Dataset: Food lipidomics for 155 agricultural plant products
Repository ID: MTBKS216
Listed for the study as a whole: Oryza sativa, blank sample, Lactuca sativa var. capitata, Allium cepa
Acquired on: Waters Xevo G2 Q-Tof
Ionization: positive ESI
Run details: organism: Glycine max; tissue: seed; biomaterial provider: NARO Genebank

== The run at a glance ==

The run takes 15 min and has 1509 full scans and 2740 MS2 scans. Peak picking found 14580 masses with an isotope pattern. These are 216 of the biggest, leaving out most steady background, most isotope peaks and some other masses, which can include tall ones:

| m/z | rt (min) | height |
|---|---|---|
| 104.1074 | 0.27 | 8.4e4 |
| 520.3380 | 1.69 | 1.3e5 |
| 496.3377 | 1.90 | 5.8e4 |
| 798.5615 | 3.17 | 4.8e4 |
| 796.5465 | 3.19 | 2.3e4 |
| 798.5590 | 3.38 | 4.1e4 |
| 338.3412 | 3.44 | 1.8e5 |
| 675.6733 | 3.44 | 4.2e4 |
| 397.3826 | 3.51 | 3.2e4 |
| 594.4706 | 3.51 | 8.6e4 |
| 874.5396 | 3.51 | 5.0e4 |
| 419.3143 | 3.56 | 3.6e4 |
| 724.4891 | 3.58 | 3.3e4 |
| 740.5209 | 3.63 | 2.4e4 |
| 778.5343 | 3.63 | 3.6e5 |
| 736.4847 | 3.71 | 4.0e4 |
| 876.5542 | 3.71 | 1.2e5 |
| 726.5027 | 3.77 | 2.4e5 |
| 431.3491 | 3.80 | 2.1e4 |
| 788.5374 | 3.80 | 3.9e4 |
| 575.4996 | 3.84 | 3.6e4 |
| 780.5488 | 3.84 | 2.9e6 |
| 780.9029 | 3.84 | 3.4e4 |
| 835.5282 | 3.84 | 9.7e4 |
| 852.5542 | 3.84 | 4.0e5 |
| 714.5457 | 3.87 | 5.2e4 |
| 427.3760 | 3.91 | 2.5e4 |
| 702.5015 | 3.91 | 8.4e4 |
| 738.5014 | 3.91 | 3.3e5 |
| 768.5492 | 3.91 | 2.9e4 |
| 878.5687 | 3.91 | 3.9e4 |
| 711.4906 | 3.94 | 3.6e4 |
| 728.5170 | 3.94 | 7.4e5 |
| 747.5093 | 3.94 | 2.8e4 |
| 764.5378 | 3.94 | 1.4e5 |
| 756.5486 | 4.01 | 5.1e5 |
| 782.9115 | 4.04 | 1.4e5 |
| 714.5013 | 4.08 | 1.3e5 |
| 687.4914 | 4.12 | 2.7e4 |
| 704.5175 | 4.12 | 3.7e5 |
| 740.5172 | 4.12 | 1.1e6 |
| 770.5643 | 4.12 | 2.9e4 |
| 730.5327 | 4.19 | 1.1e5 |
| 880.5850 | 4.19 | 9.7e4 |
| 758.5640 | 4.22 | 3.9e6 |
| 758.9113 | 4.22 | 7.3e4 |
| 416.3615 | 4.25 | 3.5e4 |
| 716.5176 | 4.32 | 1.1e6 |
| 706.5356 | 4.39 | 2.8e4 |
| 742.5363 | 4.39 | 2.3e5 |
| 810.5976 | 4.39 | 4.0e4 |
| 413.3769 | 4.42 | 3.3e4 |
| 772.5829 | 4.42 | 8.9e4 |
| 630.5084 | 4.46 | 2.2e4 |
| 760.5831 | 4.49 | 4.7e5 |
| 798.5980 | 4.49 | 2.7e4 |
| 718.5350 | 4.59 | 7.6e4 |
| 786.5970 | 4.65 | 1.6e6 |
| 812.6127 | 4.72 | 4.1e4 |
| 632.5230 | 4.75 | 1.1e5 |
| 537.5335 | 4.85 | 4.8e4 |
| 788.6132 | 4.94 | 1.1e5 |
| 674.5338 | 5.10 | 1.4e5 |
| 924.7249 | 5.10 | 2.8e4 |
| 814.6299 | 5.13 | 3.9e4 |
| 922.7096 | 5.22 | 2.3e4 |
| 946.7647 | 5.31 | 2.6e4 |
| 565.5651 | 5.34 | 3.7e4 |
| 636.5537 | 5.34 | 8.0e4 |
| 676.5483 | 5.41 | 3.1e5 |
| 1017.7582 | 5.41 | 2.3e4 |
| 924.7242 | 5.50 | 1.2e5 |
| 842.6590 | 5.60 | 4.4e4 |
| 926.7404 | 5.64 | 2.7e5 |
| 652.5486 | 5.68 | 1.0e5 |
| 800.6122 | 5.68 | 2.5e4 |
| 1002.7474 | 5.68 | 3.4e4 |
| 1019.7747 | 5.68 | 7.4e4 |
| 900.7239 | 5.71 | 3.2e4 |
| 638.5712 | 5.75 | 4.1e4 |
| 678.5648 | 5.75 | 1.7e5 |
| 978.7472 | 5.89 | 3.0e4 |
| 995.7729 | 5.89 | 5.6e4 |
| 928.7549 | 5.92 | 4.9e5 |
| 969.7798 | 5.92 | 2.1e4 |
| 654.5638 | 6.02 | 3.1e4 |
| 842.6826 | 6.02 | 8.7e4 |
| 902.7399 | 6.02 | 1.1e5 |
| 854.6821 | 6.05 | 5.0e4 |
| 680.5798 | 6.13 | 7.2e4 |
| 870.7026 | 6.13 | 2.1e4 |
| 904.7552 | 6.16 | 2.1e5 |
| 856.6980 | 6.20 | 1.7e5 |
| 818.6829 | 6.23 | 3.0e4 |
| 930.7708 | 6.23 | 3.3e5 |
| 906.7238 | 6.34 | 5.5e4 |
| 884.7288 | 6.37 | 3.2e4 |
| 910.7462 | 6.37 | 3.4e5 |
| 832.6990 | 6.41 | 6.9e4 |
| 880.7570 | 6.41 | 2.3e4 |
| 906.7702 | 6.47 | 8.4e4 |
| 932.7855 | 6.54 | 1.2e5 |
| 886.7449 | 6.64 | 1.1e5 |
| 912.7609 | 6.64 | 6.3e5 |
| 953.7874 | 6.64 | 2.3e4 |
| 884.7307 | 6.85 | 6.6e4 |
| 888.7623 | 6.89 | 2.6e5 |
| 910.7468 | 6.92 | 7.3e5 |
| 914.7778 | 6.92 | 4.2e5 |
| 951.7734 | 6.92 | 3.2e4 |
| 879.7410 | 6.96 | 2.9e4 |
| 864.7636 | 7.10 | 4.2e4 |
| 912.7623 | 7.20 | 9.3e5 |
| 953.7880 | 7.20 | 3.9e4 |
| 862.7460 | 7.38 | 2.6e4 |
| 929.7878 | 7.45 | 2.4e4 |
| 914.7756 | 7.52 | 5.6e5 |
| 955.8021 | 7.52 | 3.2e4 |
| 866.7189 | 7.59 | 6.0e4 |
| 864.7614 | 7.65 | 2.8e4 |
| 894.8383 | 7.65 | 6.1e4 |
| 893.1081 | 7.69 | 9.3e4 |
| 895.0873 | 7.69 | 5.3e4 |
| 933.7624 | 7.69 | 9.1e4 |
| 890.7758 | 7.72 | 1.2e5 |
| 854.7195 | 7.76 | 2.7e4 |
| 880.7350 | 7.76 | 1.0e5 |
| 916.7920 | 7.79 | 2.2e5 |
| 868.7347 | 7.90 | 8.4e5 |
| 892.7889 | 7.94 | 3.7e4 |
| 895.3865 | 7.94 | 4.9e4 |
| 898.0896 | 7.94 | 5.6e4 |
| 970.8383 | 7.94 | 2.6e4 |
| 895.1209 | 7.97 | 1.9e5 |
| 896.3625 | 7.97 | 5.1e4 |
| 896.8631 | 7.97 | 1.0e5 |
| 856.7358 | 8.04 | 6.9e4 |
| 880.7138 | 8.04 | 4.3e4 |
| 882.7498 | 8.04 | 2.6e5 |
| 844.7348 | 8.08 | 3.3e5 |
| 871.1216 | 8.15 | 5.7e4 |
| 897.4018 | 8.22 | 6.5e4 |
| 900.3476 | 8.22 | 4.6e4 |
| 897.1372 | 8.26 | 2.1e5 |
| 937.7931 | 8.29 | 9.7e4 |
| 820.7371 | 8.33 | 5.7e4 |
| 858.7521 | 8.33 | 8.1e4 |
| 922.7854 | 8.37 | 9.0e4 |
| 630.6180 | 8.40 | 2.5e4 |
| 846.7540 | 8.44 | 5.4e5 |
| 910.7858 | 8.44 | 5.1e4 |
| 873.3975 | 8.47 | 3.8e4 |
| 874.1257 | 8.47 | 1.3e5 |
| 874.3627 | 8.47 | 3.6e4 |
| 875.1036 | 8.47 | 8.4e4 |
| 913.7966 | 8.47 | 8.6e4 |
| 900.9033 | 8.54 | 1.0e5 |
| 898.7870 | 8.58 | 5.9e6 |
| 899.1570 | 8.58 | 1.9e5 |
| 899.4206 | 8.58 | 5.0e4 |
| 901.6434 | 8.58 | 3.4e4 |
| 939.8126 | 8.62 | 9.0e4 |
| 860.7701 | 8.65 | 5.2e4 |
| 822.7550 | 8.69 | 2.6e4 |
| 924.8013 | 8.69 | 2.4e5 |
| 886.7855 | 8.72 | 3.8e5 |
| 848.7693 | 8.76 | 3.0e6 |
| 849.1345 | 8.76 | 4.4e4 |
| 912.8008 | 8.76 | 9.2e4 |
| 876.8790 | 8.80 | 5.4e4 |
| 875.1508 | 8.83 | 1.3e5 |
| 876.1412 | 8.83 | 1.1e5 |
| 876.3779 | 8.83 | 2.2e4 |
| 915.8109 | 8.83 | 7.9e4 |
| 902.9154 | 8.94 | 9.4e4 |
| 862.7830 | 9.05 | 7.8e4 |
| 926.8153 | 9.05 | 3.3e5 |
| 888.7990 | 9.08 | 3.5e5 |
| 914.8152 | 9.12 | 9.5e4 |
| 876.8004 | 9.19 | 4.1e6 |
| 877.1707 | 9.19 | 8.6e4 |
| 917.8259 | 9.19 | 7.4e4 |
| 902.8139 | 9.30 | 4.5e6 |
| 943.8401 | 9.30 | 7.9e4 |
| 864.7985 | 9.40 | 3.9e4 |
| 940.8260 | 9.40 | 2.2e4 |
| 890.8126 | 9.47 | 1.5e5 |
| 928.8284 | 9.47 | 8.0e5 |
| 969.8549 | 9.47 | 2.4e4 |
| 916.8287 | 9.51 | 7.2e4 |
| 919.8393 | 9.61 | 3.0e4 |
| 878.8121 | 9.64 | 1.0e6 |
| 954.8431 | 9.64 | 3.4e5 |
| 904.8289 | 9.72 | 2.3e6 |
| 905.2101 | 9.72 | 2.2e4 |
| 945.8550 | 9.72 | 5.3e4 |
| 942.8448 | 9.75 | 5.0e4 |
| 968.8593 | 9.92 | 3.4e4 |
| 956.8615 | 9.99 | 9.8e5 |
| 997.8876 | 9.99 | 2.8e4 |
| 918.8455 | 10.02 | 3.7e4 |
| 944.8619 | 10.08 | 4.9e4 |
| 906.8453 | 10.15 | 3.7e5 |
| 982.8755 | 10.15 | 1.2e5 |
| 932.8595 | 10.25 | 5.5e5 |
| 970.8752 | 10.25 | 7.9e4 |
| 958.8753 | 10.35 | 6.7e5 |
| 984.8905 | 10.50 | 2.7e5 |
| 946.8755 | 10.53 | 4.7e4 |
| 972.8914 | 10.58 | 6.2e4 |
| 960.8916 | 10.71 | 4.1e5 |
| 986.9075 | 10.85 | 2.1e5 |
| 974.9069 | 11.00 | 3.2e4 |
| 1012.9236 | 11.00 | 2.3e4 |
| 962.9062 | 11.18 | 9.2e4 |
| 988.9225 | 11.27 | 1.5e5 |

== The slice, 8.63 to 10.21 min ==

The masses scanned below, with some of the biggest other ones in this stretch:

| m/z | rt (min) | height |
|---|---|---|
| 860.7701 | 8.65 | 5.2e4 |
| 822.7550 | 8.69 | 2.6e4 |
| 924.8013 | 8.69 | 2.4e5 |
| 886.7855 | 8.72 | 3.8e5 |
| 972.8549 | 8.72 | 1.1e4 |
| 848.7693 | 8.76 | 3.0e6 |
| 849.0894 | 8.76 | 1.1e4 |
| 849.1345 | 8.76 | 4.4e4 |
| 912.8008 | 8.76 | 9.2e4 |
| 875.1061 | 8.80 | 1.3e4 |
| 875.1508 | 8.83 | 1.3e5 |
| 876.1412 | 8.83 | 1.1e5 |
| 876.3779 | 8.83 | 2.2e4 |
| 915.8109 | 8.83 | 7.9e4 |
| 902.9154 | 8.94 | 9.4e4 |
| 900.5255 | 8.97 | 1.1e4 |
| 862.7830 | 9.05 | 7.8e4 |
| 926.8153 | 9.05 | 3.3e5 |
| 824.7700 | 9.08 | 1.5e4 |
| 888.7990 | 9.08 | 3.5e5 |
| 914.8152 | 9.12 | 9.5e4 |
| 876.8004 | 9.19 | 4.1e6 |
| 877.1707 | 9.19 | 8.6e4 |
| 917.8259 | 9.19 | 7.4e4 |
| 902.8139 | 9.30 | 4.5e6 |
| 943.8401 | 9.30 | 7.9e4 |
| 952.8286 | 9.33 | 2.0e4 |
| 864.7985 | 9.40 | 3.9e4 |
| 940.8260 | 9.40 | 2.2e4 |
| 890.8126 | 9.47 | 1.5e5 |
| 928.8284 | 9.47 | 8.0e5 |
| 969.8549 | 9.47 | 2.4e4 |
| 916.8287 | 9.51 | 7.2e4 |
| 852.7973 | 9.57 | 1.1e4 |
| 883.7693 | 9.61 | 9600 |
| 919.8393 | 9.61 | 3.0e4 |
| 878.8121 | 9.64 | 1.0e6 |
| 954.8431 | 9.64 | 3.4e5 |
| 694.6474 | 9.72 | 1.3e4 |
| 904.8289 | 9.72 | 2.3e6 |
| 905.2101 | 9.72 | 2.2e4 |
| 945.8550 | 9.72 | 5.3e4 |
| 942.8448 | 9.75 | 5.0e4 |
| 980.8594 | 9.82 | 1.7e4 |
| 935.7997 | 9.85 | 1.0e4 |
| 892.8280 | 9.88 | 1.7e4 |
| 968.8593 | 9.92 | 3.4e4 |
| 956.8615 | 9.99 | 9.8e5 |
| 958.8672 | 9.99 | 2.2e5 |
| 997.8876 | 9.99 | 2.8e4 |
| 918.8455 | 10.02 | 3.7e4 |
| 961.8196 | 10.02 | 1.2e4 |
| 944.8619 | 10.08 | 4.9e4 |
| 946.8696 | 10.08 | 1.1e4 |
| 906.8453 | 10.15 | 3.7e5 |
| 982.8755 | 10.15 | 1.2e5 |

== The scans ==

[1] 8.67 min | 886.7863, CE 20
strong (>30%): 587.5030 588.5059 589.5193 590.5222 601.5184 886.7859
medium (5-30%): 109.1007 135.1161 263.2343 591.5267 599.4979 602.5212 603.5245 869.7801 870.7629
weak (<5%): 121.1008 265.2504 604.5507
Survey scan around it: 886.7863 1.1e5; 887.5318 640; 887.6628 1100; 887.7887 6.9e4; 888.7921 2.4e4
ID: [M+NH4]+ of TG 53:4, C56H100O6 (rule-based lipid annotation).
Peak formulas, by exact mass:
  m/z 109.1007 C8H13+
  m/z 121.1008 C9H13+
  m/z 135.1161 C10H15+
  m/z 587.5030 C38H67O4+
  m/z 589.5193 C38H69O4+
  m/z 601.5184 C39H69O4+
  m/z 604.5507 C35H74NO6+
  m/z 870.7629 C55H100NO6+ (CH4 lost)
  m/z 886.7859 C56H104NO6+ (precursor)

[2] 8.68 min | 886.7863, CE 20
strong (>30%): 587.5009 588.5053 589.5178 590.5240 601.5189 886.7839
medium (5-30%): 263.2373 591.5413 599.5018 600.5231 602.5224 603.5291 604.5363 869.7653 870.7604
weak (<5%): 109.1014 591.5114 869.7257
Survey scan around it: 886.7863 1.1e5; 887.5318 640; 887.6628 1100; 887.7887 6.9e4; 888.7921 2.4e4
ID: [M+NH4]+ of TG 53:4, C56H100O6 (rule-based lipid annotation).
Peak formulas, by exact mass:
  m/z 109.1014 C8H13+
  m/z 263.2373 C18H31O+
  m/z 587.5009 C38H67O4+
  m/z 589.5178 C38H69O4+
  m/z 599.5018 C39H67O4+
  m/z 600.5231 C35H70NO6+
  m/z 601.5189 C39H69O4+
  m/z 869.7653 C56H101O6+ (NH3 lost)
  m/z 870.7604 C55H100NO6+ (CH4 lost)
  m/z 886.7839 C56H104NO6+ (precursor)

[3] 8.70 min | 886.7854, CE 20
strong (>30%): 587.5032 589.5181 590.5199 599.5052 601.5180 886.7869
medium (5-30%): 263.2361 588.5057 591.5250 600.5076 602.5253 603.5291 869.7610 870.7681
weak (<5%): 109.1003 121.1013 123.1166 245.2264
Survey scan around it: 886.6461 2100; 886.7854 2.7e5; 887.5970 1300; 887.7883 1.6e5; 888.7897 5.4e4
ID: Ion formula C56H104NO6+; adduct and structure open. Class: Glycerolipids.
Peak formulas, by exact mass:
  m/z 109.1003 C8H13+
  m/z 263.2361 C18H31O+
  m/z 587.5032 C38H67O4+
  m/z 589.5181 C38H69O4+
  m/z 599.5052 C39H67O4+
  m/z 601.5180 C39H69O4+
  m/z 869.7610 C56H101O6+ (NH3 lost)
  m/z 886.7869 C56H104NO6+ (precursor)

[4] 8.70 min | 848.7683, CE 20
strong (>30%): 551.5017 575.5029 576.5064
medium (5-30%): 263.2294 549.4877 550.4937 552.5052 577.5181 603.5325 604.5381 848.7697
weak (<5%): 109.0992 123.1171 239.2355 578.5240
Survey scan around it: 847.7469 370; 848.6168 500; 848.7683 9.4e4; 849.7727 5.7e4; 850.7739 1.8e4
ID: [M+NH4]+ of TG 50:2, C53H98O6 (rule-based lipid annotation).
Peak formulas, by exact mass:
  m/z 239.2355 C16H31O+
  m/z 549.4877 C35H65O4+
  m/z 551.5017 C35H67O4+
  m/z 575.5029 C37H67O4+
  m/z 577.5181 C37H69O4+
  m/z 603.5325 C39H71O4+
  m/z 848.7697 C53H102NO6+ (precursor)

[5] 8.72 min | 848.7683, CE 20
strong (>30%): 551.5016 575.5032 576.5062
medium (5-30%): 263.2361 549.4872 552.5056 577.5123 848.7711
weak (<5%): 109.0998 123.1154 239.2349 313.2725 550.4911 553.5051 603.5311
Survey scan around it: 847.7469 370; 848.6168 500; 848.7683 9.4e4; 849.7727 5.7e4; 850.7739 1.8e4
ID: [M+NH4]+ of TG 50:2, C53H98O6 (rule-based lipid annotation).
Peak formulas, by exact mass:
  m/z 263.2361 C18H31O+
  m/z 549.4872 C35H65O4+
  m/z 551.5016 C35H67O4+
  m/z 575.5032 C37H67O4+
  m/z 603.5311 C39H71O4+
  m/z 848.7711 C53H102NO6+ (precursor)

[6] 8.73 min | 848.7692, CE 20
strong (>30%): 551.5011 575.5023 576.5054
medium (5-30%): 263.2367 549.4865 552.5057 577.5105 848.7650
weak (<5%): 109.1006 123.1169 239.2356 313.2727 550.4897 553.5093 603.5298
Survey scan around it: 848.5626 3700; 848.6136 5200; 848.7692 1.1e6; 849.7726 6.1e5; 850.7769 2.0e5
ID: triacylglycerol; TG 50:2; C53H98O6; [M+NH4]+.
Peak formulas, by exact mass:
  m/z 239.2356 C16H31O+
  m/z 263.2367 C18H31O+
  m/z 549.4865 C35H65O4+
  m/z 551.5011 C35H67O4+
  m/z 575.5023 C37H67O4+
  m/z 848.7650 C53H102NO6+ (precursor)

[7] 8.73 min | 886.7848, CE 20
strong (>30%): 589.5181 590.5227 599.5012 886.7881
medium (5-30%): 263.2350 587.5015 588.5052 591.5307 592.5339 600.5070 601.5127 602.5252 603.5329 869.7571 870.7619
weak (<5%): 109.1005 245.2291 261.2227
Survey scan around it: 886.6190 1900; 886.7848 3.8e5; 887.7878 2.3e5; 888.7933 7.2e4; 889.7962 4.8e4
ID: [M+NH4]+ of TG 53:4, C56H100O6 (rule-based lipid annotation).
Peak formulas, by exact mass:
  m/z 109.1005 C8H13+
  m/z 261.2227 C18H29O+
  m/z 587.5015 C38H67O4+
  m/z 589.5181 C38H69O4+
  m/z 599.5012 C39H67O4+
  m/z 603.5329 C39H71O4+
  m/z 869.7571 C56H101O6+ (NH3 lost)
  m/z 870.7619 C55H100NO6+ (CH4 lost)
  m/z 886.7881 C56H104NO6+ (precursor)

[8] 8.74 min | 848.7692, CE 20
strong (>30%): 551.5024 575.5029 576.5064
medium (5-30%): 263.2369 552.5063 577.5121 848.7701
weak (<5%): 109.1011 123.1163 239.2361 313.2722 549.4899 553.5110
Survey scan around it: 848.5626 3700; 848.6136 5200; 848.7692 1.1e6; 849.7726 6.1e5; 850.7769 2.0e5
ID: Lipid: TG 50:2 (C53H98O6, [M+NH4]+).
Peak formulas, by exact mass:
  m/z 263.2369 C18H31O+
  m/z 551.5024 C35H67O4+
  m/z 575.5029 C37H67O4+
  m/z 848.7701 C53H102NO6+ (precursor)

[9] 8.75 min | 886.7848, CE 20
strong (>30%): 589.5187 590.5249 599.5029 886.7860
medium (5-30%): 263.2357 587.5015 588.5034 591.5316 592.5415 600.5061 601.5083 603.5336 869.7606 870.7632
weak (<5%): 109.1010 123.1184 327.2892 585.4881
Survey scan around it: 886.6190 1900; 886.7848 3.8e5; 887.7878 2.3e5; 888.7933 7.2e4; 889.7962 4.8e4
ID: Lipid: TG 53:4 (C56H100O6, [M+NH4]+).
Peak formulas, by exact mass:
  m/z 109.1010 C8H13+
  m/z 263.2357 C18H31O+
  m/z 327.2892 C20H39O3+
  m/z 585.4881 C38H65O4+
  m/z 587.5015 C38H67O4+
  m/z 589.5187 C38H69O4+
  m/z 591.5316 C38H71O4+
  m/z 599.5029 C39H67O4+
  m/z 603.5336 C39H71O4+
  m/z 869.7606 C56H101O6+ (NH3 lost)
  m/z 870.7632 C55H100NO6+ (CH4 lost)
  m/z 886.7860 C56H104NO6+ (precursor)

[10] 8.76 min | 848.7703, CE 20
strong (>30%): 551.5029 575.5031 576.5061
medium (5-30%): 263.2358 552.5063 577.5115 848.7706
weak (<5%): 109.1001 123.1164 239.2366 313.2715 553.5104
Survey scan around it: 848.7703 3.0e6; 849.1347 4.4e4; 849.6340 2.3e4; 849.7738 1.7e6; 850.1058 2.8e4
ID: triacylglycerol; TG 50:2; C53H98O6; [M+NH4]+. Only the total of carbons and double bonds is known.
Peak formulas, by exact mass:
  m/z 263.2358 C18H31O+
  m/z 551.5029 C35H67O4+
  m/z 575.5031 C37H67O4+
  m/z 848.7706 C53H102NO6+ (precursor)

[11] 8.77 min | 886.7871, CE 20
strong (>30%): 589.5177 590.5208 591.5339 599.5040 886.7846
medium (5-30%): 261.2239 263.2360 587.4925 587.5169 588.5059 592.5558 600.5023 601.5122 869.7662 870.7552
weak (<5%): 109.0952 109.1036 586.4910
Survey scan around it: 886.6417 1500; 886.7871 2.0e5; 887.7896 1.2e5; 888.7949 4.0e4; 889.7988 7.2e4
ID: Ion formula C56H104NO6+; adduct and structure open. Class: Glycerolipids.
Peak formulas, by exact mass:
  m/z 261.2239 C18H29O+
  m/z 263.2360 C18H31O+
  m/z 589.5177 C38H69O4+
  m/z 591.5339 C38H71O4+
  m/z 599.5040 C39H67O4+
  m/z 600.5023 C38H66NO4+
  m/z 869.7662 C56H101O6+ (NH3 lost)
  m/z 870.7552 C55H100NO6+ (CH4 lost)
  m/z 886.7846 C56H104NO6+ (precursor)

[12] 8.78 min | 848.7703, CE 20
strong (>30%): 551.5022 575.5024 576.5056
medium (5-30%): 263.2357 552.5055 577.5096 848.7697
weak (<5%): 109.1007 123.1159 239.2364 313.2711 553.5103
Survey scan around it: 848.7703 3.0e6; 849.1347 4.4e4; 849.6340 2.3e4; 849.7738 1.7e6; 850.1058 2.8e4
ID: [M+NH4]+ of TG 50:2, C53H98O6 (rule-based lipid annotation).
Peak formulas, by exact mass:
  m/z 239.2364 C16H31O+
  m/z 263.2357 C18H31O+
  m/z 551.5022 C35H67O4+
  m/z 575.5024 C37H67O4+
  m/z 848.7697 C53H102NO6+ (precursor)

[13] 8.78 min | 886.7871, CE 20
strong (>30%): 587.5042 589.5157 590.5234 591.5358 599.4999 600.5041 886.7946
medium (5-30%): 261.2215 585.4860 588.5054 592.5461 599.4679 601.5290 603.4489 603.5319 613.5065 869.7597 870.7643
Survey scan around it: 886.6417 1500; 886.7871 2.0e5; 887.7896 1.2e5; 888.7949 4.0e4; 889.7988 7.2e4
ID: Ion formula C56H104NO6+; adduct and structure open. Class: Glycerolipids.
Peak formulas, by exact mass:
  m/z 261.2215 C18H29O+
  m/z 585.4860 C38H65O4+
  m/z 587.5042 C38H67O4+
  m/z 589.5157 C38H69O4+
  m/z 591.5358 C38H71O4+
  m/z 599.4999 C39H67O4+
  m/z 603.5319 C39H71O4+
  m/z 869.7597 C56H101O6+ (NH3 lost)
  m/z 886.7946 C56H104NO6+ (precursor)

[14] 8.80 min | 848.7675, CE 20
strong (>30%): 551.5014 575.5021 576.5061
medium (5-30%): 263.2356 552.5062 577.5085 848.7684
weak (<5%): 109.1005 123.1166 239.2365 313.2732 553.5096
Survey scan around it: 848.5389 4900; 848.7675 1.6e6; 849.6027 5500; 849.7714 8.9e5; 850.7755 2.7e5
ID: Level 3: TG 50:2 | C53H98O6 | [M+NH4]+.
Peak formulas, by exact mass:
  m/z 239.2365 C16H31O+
  m/z 263.2356 C18H31O+
  m/z 551.5014 C35H67O4+
  m/z 575.5021 C37H67O4+
  m/z 848.7684 C53H102NO6+ (precursor)

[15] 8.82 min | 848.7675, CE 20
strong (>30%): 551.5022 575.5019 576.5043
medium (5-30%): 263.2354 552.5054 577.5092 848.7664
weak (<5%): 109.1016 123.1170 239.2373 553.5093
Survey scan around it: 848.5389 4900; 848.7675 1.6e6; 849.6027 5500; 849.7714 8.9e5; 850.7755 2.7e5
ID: Ion formula C53H102NO6+; adduct and structure open. Class: Glycerolipids.
Peak formulas, by exact mass:
  m/z 263.2354 C18H31O+
  m/z 551.5022 C35H67O4+
  m/z 575.5019 C37H67O4+
  m/z 848.7664 C53H102NO6+ (precursor)

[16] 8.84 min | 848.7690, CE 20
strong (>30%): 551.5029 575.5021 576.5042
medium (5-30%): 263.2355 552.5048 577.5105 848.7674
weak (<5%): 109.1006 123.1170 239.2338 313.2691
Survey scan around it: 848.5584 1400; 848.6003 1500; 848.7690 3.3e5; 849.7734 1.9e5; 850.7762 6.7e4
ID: Ion formula C53H102NO6+; adduct and structure open. Class: Glycerolipids.
Peak formulas, by exact mass:
  m/z 263.2355 C18H31O+
  m/z 551.5029 C35H67O4+
  m/z 575.5021 C37H67O4+
  m/z 848.7674 C53H102NO6+ (precursor)

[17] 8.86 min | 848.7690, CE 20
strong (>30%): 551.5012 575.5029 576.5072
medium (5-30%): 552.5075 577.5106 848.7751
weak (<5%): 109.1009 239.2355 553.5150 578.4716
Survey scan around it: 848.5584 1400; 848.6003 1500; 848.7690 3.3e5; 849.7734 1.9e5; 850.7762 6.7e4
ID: triacylglycerol; TG 50:2; C53H98O6; [M+NH4]+. Only the total of carbons and double bonds is known.
Peak formulas, by exact mass:
  m/z 551.5012 C35H67O4+
  m/z 575.5029 C37H67O4+
  m/z 848.7751 C53H102NO6+ (precursor)

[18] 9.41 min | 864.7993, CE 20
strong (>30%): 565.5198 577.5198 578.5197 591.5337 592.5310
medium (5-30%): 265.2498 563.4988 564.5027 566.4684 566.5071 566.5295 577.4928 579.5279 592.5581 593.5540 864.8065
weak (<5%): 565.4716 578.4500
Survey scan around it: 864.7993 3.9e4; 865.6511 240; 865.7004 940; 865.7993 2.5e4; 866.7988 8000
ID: Ion formula C54H106NO6+; adduct and structure open. Class: Glycerolipids.
Peak formulas, by exact mass:
  m/z 564.5027 C35H66NO4+
  m/z 565.5198 C36H69O4+
  m/z 577.5198 C37H69O4+
  m/z 578.5197 C36H68NO4+
  m/z 591.5337 C38H71O4+
  m/z 592.5310 C37H70NO4+
  m/z 593.5540 C38H73O4+
  m/z 864.8065 C54H106NO6+ (precursor)

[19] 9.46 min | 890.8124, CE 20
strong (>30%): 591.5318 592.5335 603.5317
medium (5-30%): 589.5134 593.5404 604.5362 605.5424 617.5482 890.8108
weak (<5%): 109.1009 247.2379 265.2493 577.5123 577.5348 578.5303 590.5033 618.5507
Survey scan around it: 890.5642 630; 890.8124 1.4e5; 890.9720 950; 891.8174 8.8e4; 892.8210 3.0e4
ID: Ion formula C56H108NO6+; adduct and structure open. Class: Glycerolipids.
Peak formulas, by exact mass:
  m/z 591.5318 C38H71O4+
  m/z 603.5317 C39H71O4+
  m/z 617.5482 C40H73O4+
  m/z 890.8108 C56H108NO6+ (precursor)

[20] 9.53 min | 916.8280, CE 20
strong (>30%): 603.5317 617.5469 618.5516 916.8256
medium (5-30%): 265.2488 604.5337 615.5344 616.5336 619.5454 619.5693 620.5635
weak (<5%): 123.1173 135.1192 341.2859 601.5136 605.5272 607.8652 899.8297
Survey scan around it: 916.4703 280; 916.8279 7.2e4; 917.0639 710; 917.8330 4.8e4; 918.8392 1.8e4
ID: Ion formula C58H110NO6+; adduct and structure open. Class: Glycerolipids.
Peak formulas, by exact mass:
  m/z 603.5317 C39H71O4+
  m/z 615.5344 C40H71O4+
  m/z 616.5336 C39H70NO4+
  m/z 617.5469 C40H73O4+
  m/z 619.5693 C40H75O4+
  m/z 620.5635 C39H74NO4+
  m/z 916.8256 C58H110NO6+ (precursor)

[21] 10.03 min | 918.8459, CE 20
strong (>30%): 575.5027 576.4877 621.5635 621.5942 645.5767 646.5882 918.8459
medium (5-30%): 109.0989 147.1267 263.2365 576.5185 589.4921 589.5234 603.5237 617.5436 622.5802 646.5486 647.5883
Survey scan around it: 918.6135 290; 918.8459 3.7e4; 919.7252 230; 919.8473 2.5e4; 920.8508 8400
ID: Ion formula C58H112NO6+; adduct and structure open. A better scan would help confirm this.

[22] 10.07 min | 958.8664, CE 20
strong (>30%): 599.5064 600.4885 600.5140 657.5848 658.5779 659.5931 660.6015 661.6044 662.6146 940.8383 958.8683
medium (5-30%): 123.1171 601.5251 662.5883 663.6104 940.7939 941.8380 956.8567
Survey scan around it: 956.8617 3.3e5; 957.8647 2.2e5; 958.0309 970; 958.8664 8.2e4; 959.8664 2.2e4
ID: Ion formula C61H114NO6+; adduct and structure open. Class: Glycerolipids. What was isolated is the M+2 isotope of that ion.

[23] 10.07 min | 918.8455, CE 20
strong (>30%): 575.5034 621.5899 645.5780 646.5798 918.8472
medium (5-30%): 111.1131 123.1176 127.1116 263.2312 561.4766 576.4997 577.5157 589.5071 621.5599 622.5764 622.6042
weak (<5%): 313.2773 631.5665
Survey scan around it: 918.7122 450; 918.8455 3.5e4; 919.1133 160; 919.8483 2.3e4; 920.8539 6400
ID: Ion formula C58H112NO6+; adduct and structure open. Class: Glycerolipids. A better scan would help confirm this.
Peak formulas, by exact mass:
  m/z 123.1176 C9H15+
  m/z 127.1116 C8H15O+
  m/z 575.5034 C37H67O4+
  m/z 576.4997 C36H66NO4+
  m/z 577.5157 C37H69O4+
  m/z 622.5764 C39H76NO4+
  m/z 631.5665 C41H75O4+
  m/z 645.5780 C42H77O4+
  m/z 918.8472 C58H112NO6+ (precursor)

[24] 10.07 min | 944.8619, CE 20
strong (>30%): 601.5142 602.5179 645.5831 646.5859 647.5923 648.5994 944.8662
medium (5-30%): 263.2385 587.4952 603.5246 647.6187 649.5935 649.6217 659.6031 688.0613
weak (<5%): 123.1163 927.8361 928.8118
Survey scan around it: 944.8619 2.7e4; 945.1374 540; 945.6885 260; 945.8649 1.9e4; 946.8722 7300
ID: Ion formula C60H114NO6+; adduct and structure open.

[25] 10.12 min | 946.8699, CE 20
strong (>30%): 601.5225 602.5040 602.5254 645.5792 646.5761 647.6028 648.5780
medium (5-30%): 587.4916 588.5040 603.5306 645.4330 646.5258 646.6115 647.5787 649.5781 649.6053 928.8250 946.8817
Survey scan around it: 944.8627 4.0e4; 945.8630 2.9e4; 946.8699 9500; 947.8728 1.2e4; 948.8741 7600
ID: Ion formula C60H114NO6+; adduct and structure open. Class: Glycerolipids. What was isolated is the M+2 isotope of that ion.

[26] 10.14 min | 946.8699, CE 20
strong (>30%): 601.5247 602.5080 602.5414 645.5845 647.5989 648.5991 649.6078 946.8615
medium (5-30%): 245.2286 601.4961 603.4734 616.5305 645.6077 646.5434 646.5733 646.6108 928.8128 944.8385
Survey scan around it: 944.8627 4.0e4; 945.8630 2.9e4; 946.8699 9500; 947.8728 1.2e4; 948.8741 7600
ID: Ion formula C60H114NO6+; adduct and structure open. Class: Glycerolipids. What was isolated is the M+2 isotope of that ion.

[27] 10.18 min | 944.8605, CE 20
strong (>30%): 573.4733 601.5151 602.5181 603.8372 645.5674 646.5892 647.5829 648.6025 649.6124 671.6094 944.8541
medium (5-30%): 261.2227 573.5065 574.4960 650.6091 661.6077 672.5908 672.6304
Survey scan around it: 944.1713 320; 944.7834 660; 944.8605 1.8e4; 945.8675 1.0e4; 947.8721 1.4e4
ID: No confident match or formula.

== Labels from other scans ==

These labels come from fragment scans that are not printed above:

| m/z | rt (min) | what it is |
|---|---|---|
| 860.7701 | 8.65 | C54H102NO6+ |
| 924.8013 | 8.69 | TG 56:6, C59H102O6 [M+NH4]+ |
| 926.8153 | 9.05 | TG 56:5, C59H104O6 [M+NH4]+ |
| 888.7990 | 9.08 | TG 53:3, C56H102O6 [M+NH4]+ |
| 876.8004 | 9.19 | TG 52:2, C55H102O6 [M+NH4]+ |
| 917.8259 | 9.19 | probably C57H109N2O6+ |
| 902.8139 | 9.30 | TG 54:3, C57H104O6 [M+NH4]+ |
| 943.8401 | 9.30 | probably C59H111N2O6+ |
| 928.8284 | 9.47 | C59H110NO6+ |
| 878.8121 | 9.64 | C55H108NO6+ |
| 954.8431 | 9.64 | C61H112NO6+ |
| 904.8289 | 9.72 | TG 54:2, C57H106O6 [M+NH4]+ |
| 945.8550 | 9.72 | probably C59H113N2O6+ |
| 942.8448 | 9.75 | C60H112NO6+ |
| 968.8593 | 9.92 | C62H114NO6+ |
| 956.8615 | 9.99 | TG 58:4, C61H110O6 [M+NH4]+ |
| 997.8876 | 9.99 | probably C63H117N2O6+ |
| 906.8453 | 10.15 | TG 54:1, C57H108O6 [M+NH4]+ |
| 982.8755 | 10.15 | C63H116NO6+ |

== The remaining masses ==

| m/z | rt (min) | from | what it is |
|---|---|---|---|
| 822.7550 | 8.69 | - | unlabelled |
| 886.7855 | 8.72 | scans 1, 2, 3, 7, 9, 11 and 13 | TG 53:4, C56H100O6 [M+NH4]+ |
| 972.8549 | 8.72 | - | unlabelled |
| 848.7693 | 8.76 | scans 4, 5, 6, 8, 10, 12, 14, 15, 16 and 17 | TG 50:2, C53H98O6 [M+NH4]+ |
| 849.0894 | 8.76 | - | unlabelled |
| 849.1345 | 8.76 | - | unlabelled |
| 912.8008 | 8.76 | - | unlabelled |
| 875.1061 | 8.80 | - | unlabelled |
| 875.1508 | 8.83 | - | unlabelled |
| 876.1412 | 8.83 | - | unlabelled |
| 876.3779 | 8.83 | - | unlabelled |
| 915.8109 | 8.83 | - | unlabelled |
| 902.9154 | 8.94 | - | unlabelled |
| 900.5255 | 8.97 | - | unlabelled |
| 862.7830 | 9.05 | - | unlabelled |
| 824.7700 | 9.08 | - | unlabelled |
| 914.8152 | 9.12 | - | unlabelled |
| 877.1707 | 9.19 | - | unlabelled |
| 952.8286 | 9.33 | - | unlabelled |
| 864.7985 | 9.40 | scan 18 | C54H106NO6+ |
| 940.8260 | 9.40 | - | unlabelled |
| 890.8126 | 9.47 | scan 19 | C56H108NO6+ |
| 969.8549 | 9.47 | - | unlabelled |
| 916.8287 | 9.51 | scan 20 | C58H110NO6+ |
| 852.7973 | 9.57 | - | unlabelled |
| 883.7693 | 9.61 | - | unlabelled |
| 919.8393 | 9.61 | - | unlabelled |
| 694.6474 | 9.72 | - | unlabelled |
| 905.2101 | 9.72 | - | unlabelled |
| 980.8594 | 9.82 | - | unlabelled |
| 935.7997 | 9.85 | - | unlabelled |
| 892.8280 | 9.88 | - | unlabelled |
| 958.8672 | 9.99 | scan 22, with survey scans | probably an isotope peak of 956.8615 |
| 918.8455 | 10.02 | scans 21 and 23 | probably C58H112NO6+ |
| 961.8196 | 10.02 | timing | probably [M+Na]+ of the molecule that gives 956.8615 (TG 58:4) |
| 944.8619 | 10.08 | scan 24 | probably C60H114NO6+ |
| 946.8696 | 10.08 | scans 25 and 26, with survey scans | probably an isotope peak of 944.8619 |

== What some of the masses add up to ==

- At 9.99 min, 2 masses probably come from one molecule, TG 58:4 (C61H110O6): 956.8615 [M+NH4]+ and 961.8196 [M+Na]+.